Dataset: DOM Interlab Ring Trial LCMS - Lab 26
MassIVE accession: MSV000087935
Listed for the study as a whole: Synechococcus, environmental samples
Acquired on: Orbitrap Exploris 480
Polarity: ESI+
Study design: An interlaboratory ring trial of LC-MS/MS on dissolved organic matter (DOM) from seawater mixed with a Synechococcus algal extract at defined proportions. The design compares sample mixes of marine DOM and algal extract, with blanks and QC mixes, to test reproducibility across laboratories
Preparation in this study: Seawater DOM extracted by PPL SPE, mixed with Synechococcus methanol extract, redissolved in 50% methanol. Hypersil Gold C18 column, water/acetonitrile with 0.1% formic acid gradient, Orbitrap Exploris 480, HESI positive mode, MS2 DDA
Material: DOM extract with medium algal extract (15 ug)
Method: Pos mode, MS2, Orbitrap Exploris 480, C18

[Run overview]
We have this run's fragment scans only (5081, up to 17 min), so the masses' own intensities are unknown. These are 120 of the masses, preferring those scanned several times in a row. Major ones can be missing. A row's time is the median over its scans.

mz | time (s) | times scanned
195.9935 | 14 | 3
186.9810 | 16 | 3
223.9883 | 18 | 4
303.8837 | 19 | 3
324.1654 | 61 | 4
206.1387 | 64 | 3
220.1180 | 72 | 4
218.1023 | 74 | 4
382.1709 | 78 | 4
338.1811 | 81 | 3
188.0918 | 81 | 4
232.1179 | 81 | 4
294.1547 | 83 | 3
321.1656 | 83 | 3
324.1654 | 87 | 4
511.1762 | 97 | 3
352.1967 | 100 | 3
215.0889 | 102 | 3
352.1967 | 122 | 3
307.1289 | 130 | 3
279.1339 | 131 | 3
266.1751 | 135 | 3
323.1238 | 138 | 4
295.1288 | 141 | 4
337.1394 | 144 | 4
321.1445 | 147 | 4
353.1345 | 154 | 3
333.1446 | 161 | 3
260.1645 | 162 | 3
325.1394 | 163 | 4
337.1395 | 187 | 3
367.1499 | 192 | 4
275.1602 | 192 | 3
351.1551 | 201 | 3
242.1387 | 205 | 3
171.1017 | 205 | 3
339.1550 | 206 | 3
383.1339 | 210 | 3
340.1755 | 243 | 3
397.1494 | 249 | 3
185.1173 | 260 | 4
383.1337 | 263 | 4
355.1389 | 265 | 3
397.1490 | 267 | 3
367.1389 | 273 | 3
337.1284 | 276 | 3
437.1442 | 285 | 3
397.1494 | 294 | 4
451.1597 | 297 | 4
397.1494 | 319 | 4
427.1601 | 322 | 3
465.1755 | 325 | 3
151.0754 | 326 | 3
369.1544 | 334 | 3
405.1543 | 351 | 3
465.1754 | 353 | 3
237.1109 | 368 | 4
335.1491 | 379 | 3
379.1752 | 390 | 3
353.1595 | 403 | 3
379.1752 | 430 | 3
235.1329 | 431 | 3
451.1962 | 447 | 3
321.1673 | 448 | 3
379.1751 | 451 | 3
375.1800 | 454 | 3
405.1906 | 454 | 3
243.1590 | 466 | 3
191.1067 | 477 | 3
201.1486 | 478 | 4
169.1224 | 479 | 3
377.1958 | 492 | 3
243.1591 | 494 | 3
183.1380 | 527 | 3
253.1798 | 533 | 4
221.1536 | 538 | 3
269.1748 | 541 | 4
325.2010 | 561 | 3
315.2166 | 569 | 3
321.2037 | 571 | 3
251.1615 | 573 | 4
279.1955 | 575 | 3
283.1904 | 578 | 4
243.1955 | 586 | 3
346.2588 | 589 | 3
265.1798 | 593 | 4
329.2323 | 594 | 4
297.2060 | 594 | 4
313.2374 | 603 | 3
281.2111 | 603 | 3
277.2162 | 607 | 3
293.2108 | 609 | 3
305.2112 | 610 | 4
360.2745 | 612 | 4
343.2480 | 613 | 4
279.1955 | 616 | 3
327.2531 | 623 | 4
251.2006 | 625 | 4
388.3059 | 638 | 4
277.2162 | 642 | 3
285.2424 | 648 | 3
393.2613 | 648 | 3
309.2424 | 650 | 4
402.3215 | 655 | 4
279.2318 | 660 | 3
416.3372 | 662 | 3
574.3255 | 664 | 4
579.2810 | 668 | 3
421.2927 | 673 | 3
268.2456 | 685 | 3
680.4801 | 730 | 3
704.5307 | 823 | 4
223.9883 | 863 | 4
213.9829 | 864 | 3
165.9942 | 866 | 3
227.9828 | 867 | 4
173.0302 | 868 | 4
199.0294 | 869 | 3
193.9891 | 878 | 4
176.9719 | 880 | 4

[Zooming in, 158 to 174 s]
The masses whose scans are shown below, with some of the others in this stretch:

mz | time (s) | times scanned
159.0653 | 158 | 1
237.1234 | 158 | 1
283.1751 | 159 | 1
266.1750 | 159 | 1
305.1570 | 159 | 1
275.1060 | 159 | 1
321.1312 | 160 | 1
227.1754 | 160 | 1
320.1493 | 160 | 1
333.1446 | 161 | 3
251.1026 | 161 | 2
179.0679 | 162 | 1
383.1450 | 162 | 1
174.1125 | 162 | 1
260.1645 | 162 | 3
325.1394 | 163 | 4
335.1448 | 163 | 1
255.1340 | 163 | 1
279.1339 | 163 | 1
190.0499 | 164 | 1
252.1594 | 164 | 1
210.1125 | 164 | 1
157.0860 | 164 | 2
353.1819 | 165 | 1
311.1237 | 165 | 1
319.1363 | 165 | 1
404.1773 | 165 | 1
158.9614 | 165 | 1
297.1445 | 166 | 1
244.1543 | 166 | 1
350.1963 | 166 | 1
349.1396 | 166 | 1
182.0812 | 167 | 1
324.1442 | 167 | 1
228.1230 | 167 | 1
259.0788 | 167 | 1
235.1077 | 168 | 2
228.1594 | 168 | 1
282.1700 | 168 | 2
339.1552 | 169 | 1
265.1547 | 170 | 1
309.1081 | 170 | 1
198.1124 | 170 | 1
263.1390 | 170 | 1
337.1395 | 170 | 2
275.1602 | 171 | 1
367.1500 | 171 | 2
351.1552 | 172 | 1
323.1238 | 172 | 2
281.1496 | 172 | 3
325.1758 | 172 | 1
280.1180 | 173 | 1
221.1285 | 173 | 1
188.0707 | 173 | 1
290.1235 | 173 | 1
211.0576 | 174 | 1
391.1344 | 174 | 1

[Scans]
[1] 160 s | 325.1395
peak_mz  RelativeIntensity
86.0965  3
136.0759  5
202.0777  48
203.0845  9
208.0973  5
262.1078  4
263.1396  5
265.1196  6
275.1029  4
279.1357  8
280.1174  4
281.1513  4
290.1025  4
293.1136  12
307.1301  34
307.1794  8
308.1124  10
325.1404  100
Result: The ion is C15H21N2O6+. This scan alone may not settle the call.

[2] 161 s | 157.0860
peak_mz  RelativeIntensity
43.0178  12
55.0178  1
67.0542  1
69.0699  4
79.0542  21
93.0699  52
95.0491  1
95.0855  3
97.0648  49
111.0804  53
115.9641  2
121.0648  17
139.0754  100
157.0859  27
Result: The ion is C8H13O3+. Confidence 1.00.
Annotated peaks: 157.0859 C8H13O3+ (precursor) | 139.0754 C8H11O2+ | 121.0648 C8H9O+ | 111.0804 C7H11O+ | 97.0648 C6H9O+ | 93.0699 C7H9+ | 79.0542 C6H7+ | 69.0699 C5H9+ | 43.0178 C2H3O+

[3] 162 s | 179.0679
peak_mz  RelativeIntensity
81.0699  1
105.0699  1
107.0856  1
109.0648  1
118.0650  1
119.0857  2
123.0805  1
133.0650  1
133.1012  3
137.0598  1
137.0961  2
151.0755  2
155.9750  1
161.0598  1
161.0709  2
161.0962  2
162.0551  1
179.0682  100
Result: Ion formula probably C8H12NaO3+.

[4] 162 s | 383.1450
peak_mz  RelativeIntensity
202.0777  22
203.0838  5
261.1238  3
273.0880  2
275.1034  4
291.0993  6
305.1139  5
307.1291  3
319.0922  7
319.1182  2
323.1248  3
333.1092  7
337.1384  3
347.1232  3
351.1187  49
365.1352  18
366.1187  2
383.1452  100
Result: Ion C17H23N2O8+, likely [M+H]+ of C17H22N2O8; structure open. Confidence 0.71.
Annotated peaks: 383.1452 C17H23N2O8+ (precursor) | 366.1187 C17H20NO8+ | 365.1352 C17H21N2O7+ | 351.1187 C16H19N2O7+ | 347.1232 C17H19N2O6+ | 319.0922 C15H15N2O6+ | 307.1291 C15H19N2O5+ | 305.1139 C15H17N2O5+ | 275.1034 C14H15N2O4+ | 261.1238 C14H17N2O3+

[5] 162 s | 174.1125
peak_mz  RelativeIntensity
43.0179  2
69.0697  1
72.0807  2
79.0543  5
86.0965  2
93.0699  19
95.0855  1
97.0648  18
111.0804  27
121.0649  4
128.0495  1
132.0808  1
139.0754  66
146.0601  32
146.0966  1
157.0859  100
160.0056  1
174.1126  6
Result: Ion C8H16NO3+, likely [M+NH4]+ of C8H12O3; structure open. Confidence 0.92.
Annotated peaks: 174.1126 C8H16NO3+ (precursor) | 157.0859 C8H13O3+ | 139.0754 C8H11O2+ | 111.0804 C7H11O+ | 97.0648 C6H9O+ | 93.0699 C7H9+ | 79.0543 C6H7+

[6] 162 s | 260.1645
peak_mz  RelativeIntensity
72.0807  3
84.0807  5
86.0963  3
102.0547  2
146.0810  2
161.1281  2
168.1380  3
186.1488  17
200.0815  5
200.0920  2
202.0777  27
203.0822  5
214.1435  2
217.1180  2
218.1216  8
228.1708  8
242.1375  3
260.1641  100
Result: Low-mass fragments fit 168.1380 C10H18NO+, 102.0547 C4H8NO2+, 86.0963 C5H12N+, 84.0807 C5H10N+, 72.0807 C4H10N+.

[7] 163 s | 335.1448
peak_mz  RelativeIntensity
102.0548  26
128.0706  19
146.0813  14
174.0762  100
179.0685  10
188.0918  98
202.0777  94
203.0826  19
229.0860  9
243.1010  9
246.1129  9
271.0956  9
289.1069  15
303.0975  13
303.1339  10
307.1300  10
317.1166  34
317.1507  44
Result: Ion formula probably C13H23N2O8+. Confidence 0.57. Class: Carboxylic acids and derivatives.
Annotated peaks: 188.0918 C8H14NO4+ | 174.0762 C7H12NO4+ | 146.0813 C6H12NO3+ | 128.0706 C6H10NO2+ | 102.0548 C4H8NO2+

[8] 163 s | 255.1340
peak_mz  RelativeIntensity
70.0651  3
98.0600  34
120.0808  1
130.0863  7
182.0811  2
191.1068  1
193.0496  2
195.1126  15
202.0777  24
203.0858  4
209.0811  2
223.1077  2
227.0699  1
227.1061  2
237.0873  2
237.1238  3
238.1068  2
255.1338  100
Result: The ion is C12H19N2O4+. Confidence 0.99.
Annotated peaks: 255.1338 C12H19N2O4+ (precursor) | 238.1068 C12H16NO4+ | 237.1238 C12H17N2O3+ | 223.1077 C11H15N2O3+ | 209.0811 C11H13O4+ | 195.1126 C10H15N2O2+ | 182.0811 C9H12NO3+ | 130.0863 C6H12NO2+ | 120.0808 C8H10N+ | 98.0600 C5H8NO+ | 70.0651 C4H8N+

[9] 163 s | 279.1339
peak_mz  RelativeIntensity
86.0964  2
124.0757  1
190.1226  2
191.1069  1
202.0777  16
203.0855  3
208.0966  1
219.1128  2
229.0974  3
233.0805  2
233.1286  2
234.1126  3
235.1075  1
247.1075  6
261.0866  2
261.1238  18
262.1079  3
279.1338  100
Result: Ion formula probably C14H19N2O4+. Confidence 0.57.
Annotated peaks: 279.1338 C14H19N2O4+ (precursor) | 262.1079 C14H16NO4+ | 261.1238 C14H17N2O3+ | 247.1075 C13H15N2O3+ | 235.1075 C12H15N2O3+ | 234.1126 C13H16NO3+ | 233.1286 C13H17N2O2+ | 233.0805 C13H13O4+ | 229.0974 C13H13N2O2+ | 219.1128 C12H15N2O2+ | 208.0966 C11H14NO3+ | 191.1069 C12H15O2+ | 190.1226 C12H16NO+ | 124.0757 C7H10NO+ | 86.0964 C5H12N+

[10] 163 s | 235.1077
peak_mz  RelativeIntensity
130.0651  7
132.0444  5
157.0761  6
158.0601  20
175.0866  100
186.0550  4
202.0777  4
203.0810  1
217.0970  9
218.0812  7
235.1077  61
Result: Ion C12H15N2O3+, likely [M+H]+ of C12H14N2O3; structure open. Confidence 0.93.
Annotated peaks: 235.1077 C12H15N2O3+ (precursor) | 218.0812 C12H12NO3+ | 217.0970 C12H13N2O2+ | 175.0866 C10H11N2O+ | 158.0601 C10H8NO+ | 157.0761 C10H9N2+ | 132.0444 C8H6NO+ | 130.0651 C9H8N+
Chance of each structure for C12H14N2O3 [M+H]+: 15% COC(=O)C(N)CC1C(=O)Nc2ccccc21 (in silico) | 5% COC(=O)CC1c2ccccc2NC(=O)C1N | 5% COC(=O)C1CC2c3ccccc3NOC2N1 | 5% COC(=O)C1CC2(O)c3ccccc3NC2N1 | 70% not listed

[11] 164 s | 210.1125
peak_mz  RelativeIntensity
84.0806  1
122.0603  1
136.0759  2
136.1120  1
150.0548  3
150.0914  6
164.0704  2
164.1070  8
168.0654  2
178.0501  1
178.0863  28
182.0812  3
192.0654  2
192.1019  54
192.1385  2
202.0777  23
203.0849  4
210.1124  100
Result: Ion C11H16NO3+, likely [M+H]+ of C11H15NO3; structure open. Confidence 0.91.
Annotated peaks: 210.1124 C11H16NO3+ (precursor) | 192.1019 C11H14NO2+ | 182.0812 C9H12NO3+ | 178.0863 C10H12NO2+ | 164.1070 C10H14NO+ | 150.0914 C9H12NO+ | 150.0548 C8H8NO2+ | 136.0759 C8H10NO+

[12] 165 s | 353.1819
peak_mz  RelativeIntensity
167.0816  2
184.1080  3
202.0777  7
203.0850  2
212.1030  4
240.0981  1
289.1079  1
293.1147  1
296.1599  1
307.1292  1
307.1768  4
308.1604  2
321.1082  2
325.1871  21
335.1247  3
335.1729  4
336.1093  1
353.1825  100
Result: The ion is C16H25N4O5+. Confidence 1.00.
Annotated peaks: 353.1825 C16H25N4O5+ (precursor) | 325.1871 C15H25N4O4+ | 308.1604 C15H22N3O4+ | 307.1768 C15H23N4O3+ | 307.1292 C15H19N2O5+ | 296.1599 C14H22N3O4+ | 240.0981 C10H14N3O4+ | 212.1030 C9H14N3O3+ | 184.1080 C8H14N3O2+ | 167.0816 C8H11N2O2+

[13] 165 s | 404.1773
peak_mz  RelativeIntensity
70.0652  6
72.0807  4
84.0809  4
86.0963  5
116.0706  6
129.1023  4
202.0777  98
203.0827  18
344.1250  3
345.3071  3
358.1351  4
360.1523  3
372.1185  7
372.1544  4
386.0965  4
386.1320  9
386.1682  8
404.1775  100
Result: Formula C21H23F2N3O3 ([M+H]+), rings plus double bonds: 11. No structure assigned.
Annotated peaks: 404.1775 C21H24F2N3O3+ (precursor) | 386.1682 C21H22F2N3O2+ | 116.0706 C5H10NO2+ | 86.0963 C5H12N+ | 70.0652 C4H8N+

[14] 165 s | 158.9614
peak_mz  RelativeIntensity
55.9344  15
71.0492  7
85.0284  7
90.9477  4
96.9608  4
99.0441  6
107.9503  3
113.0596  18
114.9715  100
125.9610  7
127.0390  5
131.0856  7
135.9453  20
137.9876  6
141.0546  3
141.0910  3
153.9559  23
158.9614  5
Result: Reads as salt cluster ion. Confidence 0.80.

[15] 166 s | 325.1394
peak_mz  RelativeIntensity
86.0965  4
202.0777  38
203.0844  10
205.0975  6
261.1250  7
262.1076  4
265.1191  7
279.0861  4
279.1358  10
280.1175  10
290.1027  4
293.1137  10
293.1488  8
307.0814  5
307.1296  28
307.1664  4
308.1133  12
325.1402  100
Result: Ion C15H21N2O6+, likely [M+H]+ of C15H20N2O6; structure open. Confidence 0.93. Class: Carboxylic acids and derivatives. This scan alone may not settle the call.
Annotated peaks: 325.1402 C15H21N2O6+ (precursor) | 308.1133 C15H18NO6+ | 307.1296 C15H19N2O5+ | 293.1137 C14H17N2O5+ | 290.1027 C15H16NO5+ | 280.1175 C14H18NO5+ | 279.0861 C14H15O6+ | 265.1191 C13H17N2O4+ | 262.1076 C14H16NO4+ | 205.0975 C11H13N2O2+ | 86.0965 C5H12N+
Chance of each structure for C15H20N2O6 [M+H]+: 12% COC(=O)C(Cc1ccc(O)cc1)NC(=O)CCC(N)C(=O)O (in silico) | 88% not listed

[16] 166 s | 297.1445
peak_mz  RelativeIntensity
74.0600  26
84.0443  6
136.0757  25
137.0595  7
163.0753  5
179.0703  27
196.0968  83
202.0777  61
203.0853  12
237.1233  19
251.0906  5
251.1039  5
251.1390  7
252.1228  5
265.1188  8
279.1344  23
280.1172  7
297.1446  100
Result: Ion C14H21N2O5+, likely [M+H]+ of C14H20N2O5; structure open. Confidence 0.94. Class: Carboxylic acids and derivatives.
Annotated peaks: 297.1446 C14H21N2O5+ (precursor) | 280.1172 C14H18NO5+ | 279.1344 C14H19N2O4+ | 265.1188 C13H17N2O4+ | 252.1228 C13H18NO4+ | 251.1390 C13H19N2O3+ | 251.0906 C13H15O5+ | 237.1233 C12H17N2O3+ | 196.0968 C10H14NO3+ | 179.0703 C10H11O3+ | 163.0753 C10H11O2+ | 137.0595 C8H9O2+ | 136.0757 C8H10NO+ | 84.0443 C4H6NO+ | 74.0600 C3H8NO+

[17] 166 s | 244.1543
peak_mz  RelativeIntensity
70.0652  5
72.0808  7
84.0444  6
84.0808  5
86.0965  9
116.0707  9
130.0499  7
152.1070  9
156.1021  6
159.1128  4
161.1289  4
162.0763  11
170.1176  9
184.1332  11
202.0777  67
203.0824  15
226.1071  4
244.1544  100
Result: The ion is C12H22NO4+.

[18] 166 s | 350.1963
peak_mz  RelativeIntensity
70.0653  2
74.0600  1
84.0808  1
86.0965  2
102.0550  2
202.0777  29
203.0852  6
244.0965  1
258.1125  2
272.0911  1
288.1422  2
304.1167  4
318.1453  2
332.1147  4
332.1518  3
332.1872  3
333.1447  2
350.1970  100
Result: Ion formula probably C19H28NO5+. Confidence 0.56.
Annotated peaks: 350.1970 C19H28NO5+ (precursor) | 102.0550 C4H8NO2+ | 86.0965 C5H12N+ | 84.0808 C5H10N+ | 74.0600 C3H8NO+ | 70.0653 C4H8N+

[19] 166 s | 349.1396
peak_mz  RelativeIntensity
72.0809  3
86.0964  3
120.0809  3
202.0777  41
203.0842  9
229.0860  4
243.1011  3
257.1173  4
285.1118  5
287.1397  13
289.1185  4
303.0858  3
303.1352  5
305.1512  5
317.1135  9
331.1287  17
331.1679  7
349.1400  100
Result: Ion formula probably C17H21N2O6+. Another ion of the same compound would help confirm this. Confidence 0.57.
Annotated peaks: 349.1400 C17H21N2O6+ (precursor) | 331.1287 C17H19N2O5+ | 317.1135 C16H17N2O5+ | 303.0858 C16H15O6+ | 289.1185 C15H17N2O4+ | 287.1397 C16H19N2O3+ | 257.1173 C16H17O3+ | 243.1011 C15H15O3+ | 229.0860 C14H13O3+ | 120.0809 C8H10N+ | 86.0964 C5H12N+ | 72.0809 C4H10N+

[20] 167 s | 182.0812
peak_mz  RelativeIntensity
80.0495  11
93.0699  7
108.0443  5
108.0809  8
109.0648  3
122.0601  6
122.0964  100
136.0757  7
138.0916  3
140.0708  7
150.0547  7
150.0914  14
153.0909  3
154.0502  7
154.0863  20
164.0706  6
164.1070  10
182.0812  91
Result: The ion is C9H12NO3+. Confidence 0.99.
Annotated peaks: 182.0812 C9H12NO3+ (precursor) | 164.0706 C9H10NO2+ | 154.0863 C8H12NO2+ | 154.0502 C7H8NO3+ | 150.0547 C8H8NO2+ | 140.0708 C7H10NO2+ | 136.0757 C8H10NO+ | 122.0601 C7H8NO+ | 108.0809 C7H10N+ | 108.0443 C6H6NO+ | 93.0699 C7H9+ | 80.0495 C5H6N+

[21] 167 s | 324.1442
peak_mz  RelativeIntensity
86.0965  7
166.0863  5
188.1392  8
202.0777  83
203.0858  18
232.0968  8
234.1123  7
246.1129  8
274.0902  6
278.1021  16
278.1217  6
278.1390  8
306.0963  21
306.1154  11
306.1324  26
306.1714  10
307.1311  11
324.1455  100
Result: Ion formula probably C16H22NO6+. The call may need more than this one scan.

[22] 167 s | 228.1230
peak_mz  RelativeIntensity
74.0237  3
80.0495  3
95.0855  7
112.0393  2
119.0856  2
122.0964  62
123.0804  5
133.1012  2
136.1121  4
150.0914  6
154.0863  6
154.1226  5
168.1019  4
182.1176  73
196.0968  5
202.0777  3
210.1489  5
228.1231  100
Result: Ion C11H18NO4+, likely [M+H]+ of C11H17NO4; structure open. Confidence 0.91. Class: Carboxylic acids and derivatives.
Annotated peaks: 228.1231 C11H18NO4+ (precursor) | 196.0968 C10H14NO3+ | 182.1176 C10H16NO2+ | 168.1019 C9H14NO2+ | 154.1226 C9H16NO+ | 154.0863 C8H12NO2+ | 150.0914 C9H12NO+ | 136.1121 C9H14N+ | 123.0804 C8H11O+ | 122.0964 C8H12N+ | 95.0855 C7H11+ | 80.0495 C5H6N+ | 74.0237 C2H4NO2+
Chance of each structure for C11H17NO4 [M+H]+: 15% C=C(C)C1CNC(C(=O)O)C1CC(=O)OC (in silico) | 85% not listed

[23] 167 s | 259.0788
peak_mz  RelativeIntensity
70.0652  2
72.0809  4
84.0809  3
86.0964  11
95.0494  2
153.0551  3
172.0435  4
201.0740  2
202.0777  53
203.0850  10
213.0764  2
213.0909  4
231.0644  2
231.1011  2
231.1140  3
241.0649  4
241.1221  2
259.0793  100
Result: Low-mass fragments fit 84.0809 C5H10N+, 72.0809 C4H10N+.

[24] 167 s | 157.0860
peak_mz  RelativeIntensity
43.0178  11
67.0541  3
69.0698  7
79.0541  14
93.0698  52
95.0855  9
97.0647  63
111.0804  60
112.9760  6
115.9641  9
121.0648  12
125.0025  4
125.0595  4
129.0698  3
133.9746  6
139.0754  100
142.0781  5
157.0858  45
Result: Appears at about the same time as scan 5, and together they fit one molecule, C8H12O3, as [M+NH4]+ there and [M+H]+ here. The ion is then C8H13O3+.
Annotated peaks: 157.0858 C8H13O3+ (precursor) | 139.0754 C8H11O2+ | 125.0595 C7H9O2+ | 121.0648 C8H9O+ | 111.0804 C7H11O+ | 97.0647 C6H9O+ | 95.0855 C7H11+ | 93.0698 C7H9+ | 79.0541 C6H7+ | 69.0698 C5H9+ | 43.0178 C2H3O+
Chance of each structure for C8H12O3 [M+H]+: 16% 5-(3-oxobutyl)oxolan-2-one, CC(=O)CCC1CCC(=O)O1 | 6% 6-(2-oxopropyl)oxan-2-one, CC(=O)CC1CCCC(=O)O1 | 78% not listed

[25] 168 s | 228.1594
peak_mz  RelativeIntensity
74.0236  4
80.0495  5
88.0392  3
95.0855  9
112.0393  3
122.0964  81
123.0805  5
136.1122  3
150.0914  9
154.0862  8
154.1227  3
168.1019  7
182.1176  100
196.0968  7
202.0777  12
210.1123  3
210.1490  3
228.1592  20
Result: Ion C12H22NO3+, likely [M+H]+ of C12H21NO3; structure open. Confidence 0.82.
Annotated peaks: 228.1592 C12H22NO3+ (precursor) | 182.1176 C10H16NO2+ | 168.1019 C9H14NO2+ | 154.0862 C8H12NO2+ | 150.0914 C9H12NO+ | 123.0805 C8H11O+ | 122.0964 C8H12N+ | 95.0855 C7H11+ | 80.0495 C5H6N+ | 74.0236 C2H4NO2+

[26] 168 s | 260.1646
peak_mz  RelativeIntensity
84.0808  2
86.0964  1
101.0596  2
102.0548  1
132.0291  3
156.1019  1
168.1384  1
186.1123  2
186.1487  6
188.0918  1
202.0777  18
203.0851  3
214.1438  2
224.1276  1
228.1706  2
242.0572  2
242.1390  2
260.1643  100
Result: Low-mass fragments fit 168.1384 C10H18NO+, 156.1019 C8H14NO2+, 102.0548 C4H8NO2+, 101.0596 C5H9O2+, 86.0964 C5H12N+, 84.0808 C5H10N+.

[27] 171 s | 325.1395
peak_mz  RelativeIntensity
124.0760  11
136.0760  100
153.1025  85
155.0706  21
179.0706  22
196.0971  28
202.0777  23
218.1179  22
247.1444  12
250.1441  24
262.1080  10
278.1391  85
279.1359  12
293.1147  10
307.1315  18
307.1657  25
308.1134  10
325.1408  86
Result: Ion C15H21N2O6+, likely [M+H]+ of C15H20N2O6; structure open. Confidence 0.96. Class: Carboxylic acids and derivatives.
Annotated peaks: 325.1408 C15H21N2O6+ (precursor) | 308.1134 C15H18NO6+ | 262.1080 C14H16NO4+ | 250.1441 C14H20NO3+ | 247.1444 C14H19N2O2+ | 218.1179 C13H16NO2+ | 196.0971 C10H14NO3+ | 179.0706 C10H11O3+ | 155.0706 C8H11O3+ | 153.1025 C8H13N2O+ | 136.0760 C8H10NO+ | 124.0760 C7H10NO+
Chance of each structure for C15H20N2O6 [M+H]+: 13% COC(=O)C(Cc1ccc(O)cc1)NC(=O)CCC(N)C(=O)O (in silico) | 87% not listed

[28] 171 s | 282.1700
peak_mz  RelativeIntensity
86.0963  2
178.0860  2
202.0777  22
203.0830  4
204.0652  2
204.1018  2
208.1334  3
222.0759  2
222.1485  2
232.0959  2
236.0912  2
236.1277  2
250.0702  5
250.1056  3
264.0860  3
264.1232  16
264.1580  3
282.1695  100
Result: Ion formula probably C15H24NO4+.

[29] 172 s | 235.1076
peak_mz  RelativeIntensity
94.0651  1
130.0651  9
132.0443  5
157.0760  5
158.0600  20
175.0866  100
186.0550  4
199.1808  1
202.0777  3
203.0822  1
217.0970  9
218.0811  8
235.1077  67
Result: Ion C12H15N2O3+, likely [M+H]+ of C12H14N2O3; structure open. Confidence 0.93.
Annotated peaks: 235.1077 C12H15N2O3+ (precursor) | 218.0811 C12H12NO3+ | 217.0970 C12H13N2O2+ | 175.0866 C10H11N2O+ | 158.0600 C10H8NO+ | 157.0760 C10H9N2+ | 132.0443 C8H6NO+ | 130.0651 C9H8N+
Chance of each structure for C12H14N2O3 [M+H]+: 15% COC(=O)C(N)CC1C(=O)Nc2ccccc21 (in silico) | 5% COC(=O)CC1c2ccccc2NC(=O)C1N | 5% COC(=O)C1CC2c3ccccc3NOC2N1 | 5% COC(=O)C1CC2(O)c3ccccc3NC2N1 | 70% not listed

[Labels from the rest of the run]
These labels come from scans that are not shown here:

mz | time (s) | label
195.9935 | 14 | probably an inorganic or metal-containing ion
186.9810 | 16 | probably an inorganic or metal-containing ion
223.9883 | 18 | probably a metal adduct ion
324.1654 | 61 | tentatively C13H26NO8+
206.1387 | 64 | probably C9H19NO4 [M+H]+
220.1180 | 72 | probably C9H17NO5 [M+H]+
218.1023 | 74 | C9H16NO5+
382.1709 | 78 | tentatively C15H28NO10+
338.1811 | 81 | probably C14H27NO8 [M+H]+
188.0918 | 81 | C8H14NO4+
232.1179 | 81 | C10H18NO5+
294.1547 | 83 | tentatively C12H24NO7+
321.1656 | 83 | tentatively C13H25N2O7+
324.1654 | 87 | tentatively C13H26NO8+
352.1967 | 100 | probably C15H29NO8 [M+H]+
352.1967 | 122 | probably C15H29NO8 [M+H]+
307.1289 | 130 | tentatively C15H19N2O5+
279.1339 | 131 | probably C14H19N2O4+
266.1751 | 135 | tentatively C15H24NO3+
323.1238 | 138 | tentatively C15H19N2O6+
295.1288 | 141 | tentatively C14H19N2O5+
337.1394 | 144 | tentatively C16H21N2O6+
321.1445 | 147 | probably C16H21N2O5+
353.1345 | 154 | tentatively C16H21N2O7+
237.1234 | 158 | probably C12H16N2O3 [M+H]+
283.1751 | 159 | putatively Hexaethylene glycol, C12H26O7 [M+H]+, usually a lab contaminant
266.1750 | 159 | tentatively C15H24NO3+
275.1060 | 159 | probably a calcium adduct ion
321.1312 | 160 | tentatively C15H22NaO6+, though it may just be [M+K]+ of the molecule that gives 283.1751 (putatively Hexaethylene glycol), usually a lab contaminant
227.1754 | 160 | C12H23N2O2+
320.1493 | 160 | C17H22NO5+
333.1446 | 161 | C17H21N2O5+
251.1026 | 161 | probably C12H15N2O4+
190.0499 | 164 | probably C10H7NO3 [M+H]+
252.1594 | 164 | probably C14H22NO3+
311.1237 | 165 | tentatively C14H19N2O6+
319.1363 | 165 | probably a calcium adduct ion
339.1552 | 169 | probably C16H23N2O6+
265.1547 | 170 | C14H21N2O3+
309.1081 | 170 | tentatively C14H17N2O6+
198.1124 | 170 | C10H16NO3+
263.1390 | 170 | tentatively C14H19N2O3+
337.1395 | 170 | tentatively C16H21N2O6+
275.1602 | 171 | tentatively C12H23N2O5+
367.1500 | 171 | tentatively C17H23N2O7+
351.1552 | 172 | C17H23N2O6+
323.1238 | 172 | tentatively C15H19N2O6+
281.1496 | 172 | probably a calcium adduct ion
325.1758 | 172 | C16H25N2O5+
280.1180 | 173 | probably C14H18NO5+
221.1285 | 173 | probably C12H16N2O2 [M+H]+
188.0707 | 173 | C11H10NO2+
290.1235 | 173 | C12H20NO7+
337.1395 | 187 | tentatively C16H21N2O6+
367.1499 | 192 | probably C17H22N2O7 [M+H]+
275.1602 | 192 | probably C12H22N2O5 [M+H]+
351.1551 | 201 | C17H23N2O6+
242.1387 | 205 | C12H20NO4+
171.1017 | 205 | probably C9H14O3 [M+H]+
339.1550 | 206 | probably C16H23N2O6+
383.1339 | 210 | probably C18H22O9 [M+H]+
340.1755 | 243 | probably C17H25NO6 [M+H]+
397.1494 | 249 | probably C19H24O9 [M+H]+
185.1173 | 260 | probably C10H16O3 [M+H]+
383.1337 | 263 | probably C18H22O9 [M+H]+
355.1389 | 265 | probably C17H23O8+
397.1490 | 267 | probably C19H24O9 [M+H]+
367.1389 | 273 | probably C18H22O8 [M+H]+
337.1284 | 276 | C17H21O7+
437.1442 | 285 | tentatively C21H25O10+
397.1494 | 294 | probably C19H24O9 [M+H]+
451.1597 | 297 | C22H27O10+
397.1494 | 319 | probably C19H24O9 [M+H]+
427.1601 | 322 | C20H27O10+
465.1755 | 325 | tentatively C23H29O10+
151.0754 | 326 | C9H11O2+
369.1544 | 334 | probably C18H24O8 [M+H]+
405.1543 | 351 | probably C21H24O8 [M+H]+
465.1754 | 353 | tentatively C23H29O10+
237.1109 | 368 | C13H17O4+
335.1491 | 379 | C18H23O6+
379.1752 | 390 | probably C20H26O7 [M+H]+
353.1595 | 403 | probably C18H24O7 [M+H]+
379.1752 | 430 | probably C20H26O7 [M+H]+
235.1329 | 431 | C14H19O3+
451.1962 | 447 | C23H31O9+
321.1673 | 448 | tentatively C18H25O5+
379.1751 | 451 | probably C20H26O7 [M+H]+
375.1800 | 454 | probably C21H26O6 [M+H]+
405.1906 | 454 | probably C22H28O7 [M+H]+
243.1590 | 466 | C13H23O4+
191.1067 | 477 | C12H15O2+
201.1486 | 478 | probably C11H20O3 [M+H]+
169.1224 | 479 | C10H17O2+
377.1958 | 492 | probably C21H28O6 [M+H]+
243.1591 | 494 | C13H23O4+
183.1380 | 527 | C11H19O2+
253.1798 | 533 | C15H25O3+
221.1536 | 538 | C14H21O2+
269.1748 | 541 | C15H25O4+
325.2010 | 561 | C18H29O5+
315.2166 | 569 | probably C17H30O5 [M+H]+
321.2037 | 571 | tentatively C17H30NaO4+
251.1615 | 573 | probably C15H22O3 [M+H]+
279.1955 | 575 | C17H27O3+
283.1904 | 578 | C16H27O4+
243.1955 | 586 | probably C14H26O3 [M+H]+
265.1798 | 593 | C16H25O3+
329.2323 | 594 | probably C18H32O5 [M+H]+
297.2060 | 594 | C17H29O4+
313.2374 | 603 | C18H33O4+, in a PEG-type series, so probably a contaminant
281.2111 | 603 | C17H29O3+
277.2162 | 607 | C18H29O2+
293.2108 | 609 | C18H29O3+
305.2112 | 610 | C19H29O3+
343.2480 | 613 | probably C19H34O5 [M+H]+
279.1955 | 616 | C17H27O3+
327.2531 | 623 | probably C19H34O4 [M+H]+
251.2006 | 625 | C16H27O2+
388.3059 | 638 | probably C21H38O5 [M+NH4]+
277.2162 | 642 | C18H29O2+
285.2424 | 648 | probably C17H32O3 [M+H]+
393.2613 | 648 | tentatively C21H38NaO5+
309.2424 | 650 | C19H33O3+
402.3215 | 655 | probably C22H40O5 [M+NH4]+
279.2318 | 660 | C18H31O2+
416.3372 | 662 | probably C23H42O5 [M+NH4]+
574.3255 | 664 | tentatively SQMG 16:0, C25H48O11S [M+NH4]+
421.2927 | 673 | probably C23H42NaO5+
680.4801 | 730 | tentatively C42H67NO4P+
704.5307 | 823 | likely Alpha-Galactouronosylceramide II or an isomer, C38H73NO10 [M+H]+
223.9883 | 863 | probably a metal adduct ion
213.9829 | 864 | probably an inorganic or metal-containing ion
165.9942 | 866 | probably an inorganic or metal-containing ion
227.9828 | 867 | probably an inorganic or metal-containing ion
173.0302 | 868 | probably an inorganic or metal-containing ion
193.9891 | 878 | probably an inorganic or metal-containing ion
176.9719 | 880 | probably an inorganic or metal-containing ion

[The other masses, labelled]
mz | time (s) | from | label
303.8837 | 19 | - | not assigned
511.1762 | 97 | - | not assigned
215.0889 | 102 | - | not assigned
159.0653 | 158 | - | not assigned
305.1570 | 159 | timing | probably [M+Na]+ of the molecule that gives 283.1751 (putatively Hexaethylene glycol), usually a lab contaminant
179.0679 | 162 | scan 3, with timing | probably [M+Na]+ of the molecule that gives 157.0860 (C8H12O3)
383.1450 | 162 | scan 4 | probably C17H22N2O8 [M+H]+
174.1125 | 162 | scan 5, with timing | probably [M+NH4]+ of the molecule that gives 157.0860 (C8H12O3)
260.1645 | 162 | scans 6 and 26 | not assigned
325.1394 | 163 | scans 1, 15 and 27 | probably C15H20N2O6 [M+H]+
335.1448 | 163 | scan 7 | tentatively C13H23N2O8+
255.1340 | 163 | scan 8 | C12H19N2O4+
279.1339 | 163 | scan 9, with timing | probably [M+H-H2O]+ of the molecule that gives 297.1445 (C14H20N2O5)
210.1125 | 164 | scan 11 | probably C11H15NO3 [M+H]+
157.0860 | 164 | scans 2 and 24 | probably C8H12O3 [M+H]+
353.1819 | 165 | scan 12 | C16H25N4O5+
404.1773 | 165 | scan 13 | probably C21H23F2N3O3 [M+H]+
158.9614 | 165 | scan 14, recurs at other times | probably a salt cluster ion (perhaps background, or a peak's tail)
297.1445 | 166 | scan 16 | probably C14H20N2O5 [M+H]+
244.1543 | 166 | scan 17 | probably C12H22NO4+
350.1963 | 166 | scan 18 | tentatively C19H28NO5+
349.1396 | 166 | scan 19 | tentatively C17H21N2O6+
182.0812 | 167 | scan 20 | C9H12NO3+
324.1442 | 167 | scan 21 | tentatively C16H22NO6+
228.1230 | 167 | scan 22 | probably C11H17NO4 [M+H]+
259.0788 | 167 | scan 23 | not assigned
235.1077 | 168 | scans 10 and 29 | probably C12H14N2O3 [M+H]+
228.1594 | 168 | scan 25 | probably C12H21NO3 [M+H]+
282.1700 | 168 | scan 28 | tentatively C15H24NO4+
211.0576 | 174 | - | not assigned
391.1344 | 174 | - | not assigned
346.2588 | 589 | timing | probably [M+NH4]+ of the molecule that gives 329.2323 (C18H32O5)
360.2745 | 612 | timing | probably [M+NH4]+ of the molecule that gives 343.2480 (C19H34O5)
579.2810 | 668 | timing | probably [M+Na]+ of the molecule that gives 574.3255 (tentatively SQMG 16:0)
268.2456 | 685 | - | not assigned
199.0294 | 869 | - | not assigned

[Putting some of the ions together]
- At 159 s, 2 masses probably come from one molecule, putatively Hexaethylene glycol (C12H26O7), usually a lab contaminant: 283.1751 [M+H]+ and 305.1570 [M+Na]+.
- At 164 s, 3 masses probably come from one molecule, C8H12O3: 157.0860 [M+H]+, 179.0679 [M+Na]+ and 174.1125 [M+NH4]+.
- At 166 s, 2 masses probably come from one molecule, C14H20N2O5: 297.1445 [M+H]+ and 279.1339 [M+H-H2O]+.
- At 594 s, 2 masses probably come from one molecule, C18H32O5: 329.2323 [M+H]+ and 346.2588 [M+NH4]+.
- At 613 s, 2 masses probably come from one molecule, C19H34O5: 343.2480 [M+H]+ and 360.2745 [M+NH4]+.
- At 664 s, 2 masses probably come from one molecule, tentatively SQMG 16:0 (C25H48O11S): 574.3255 [M+NH4]+ and 579.2810 [M+Na]+.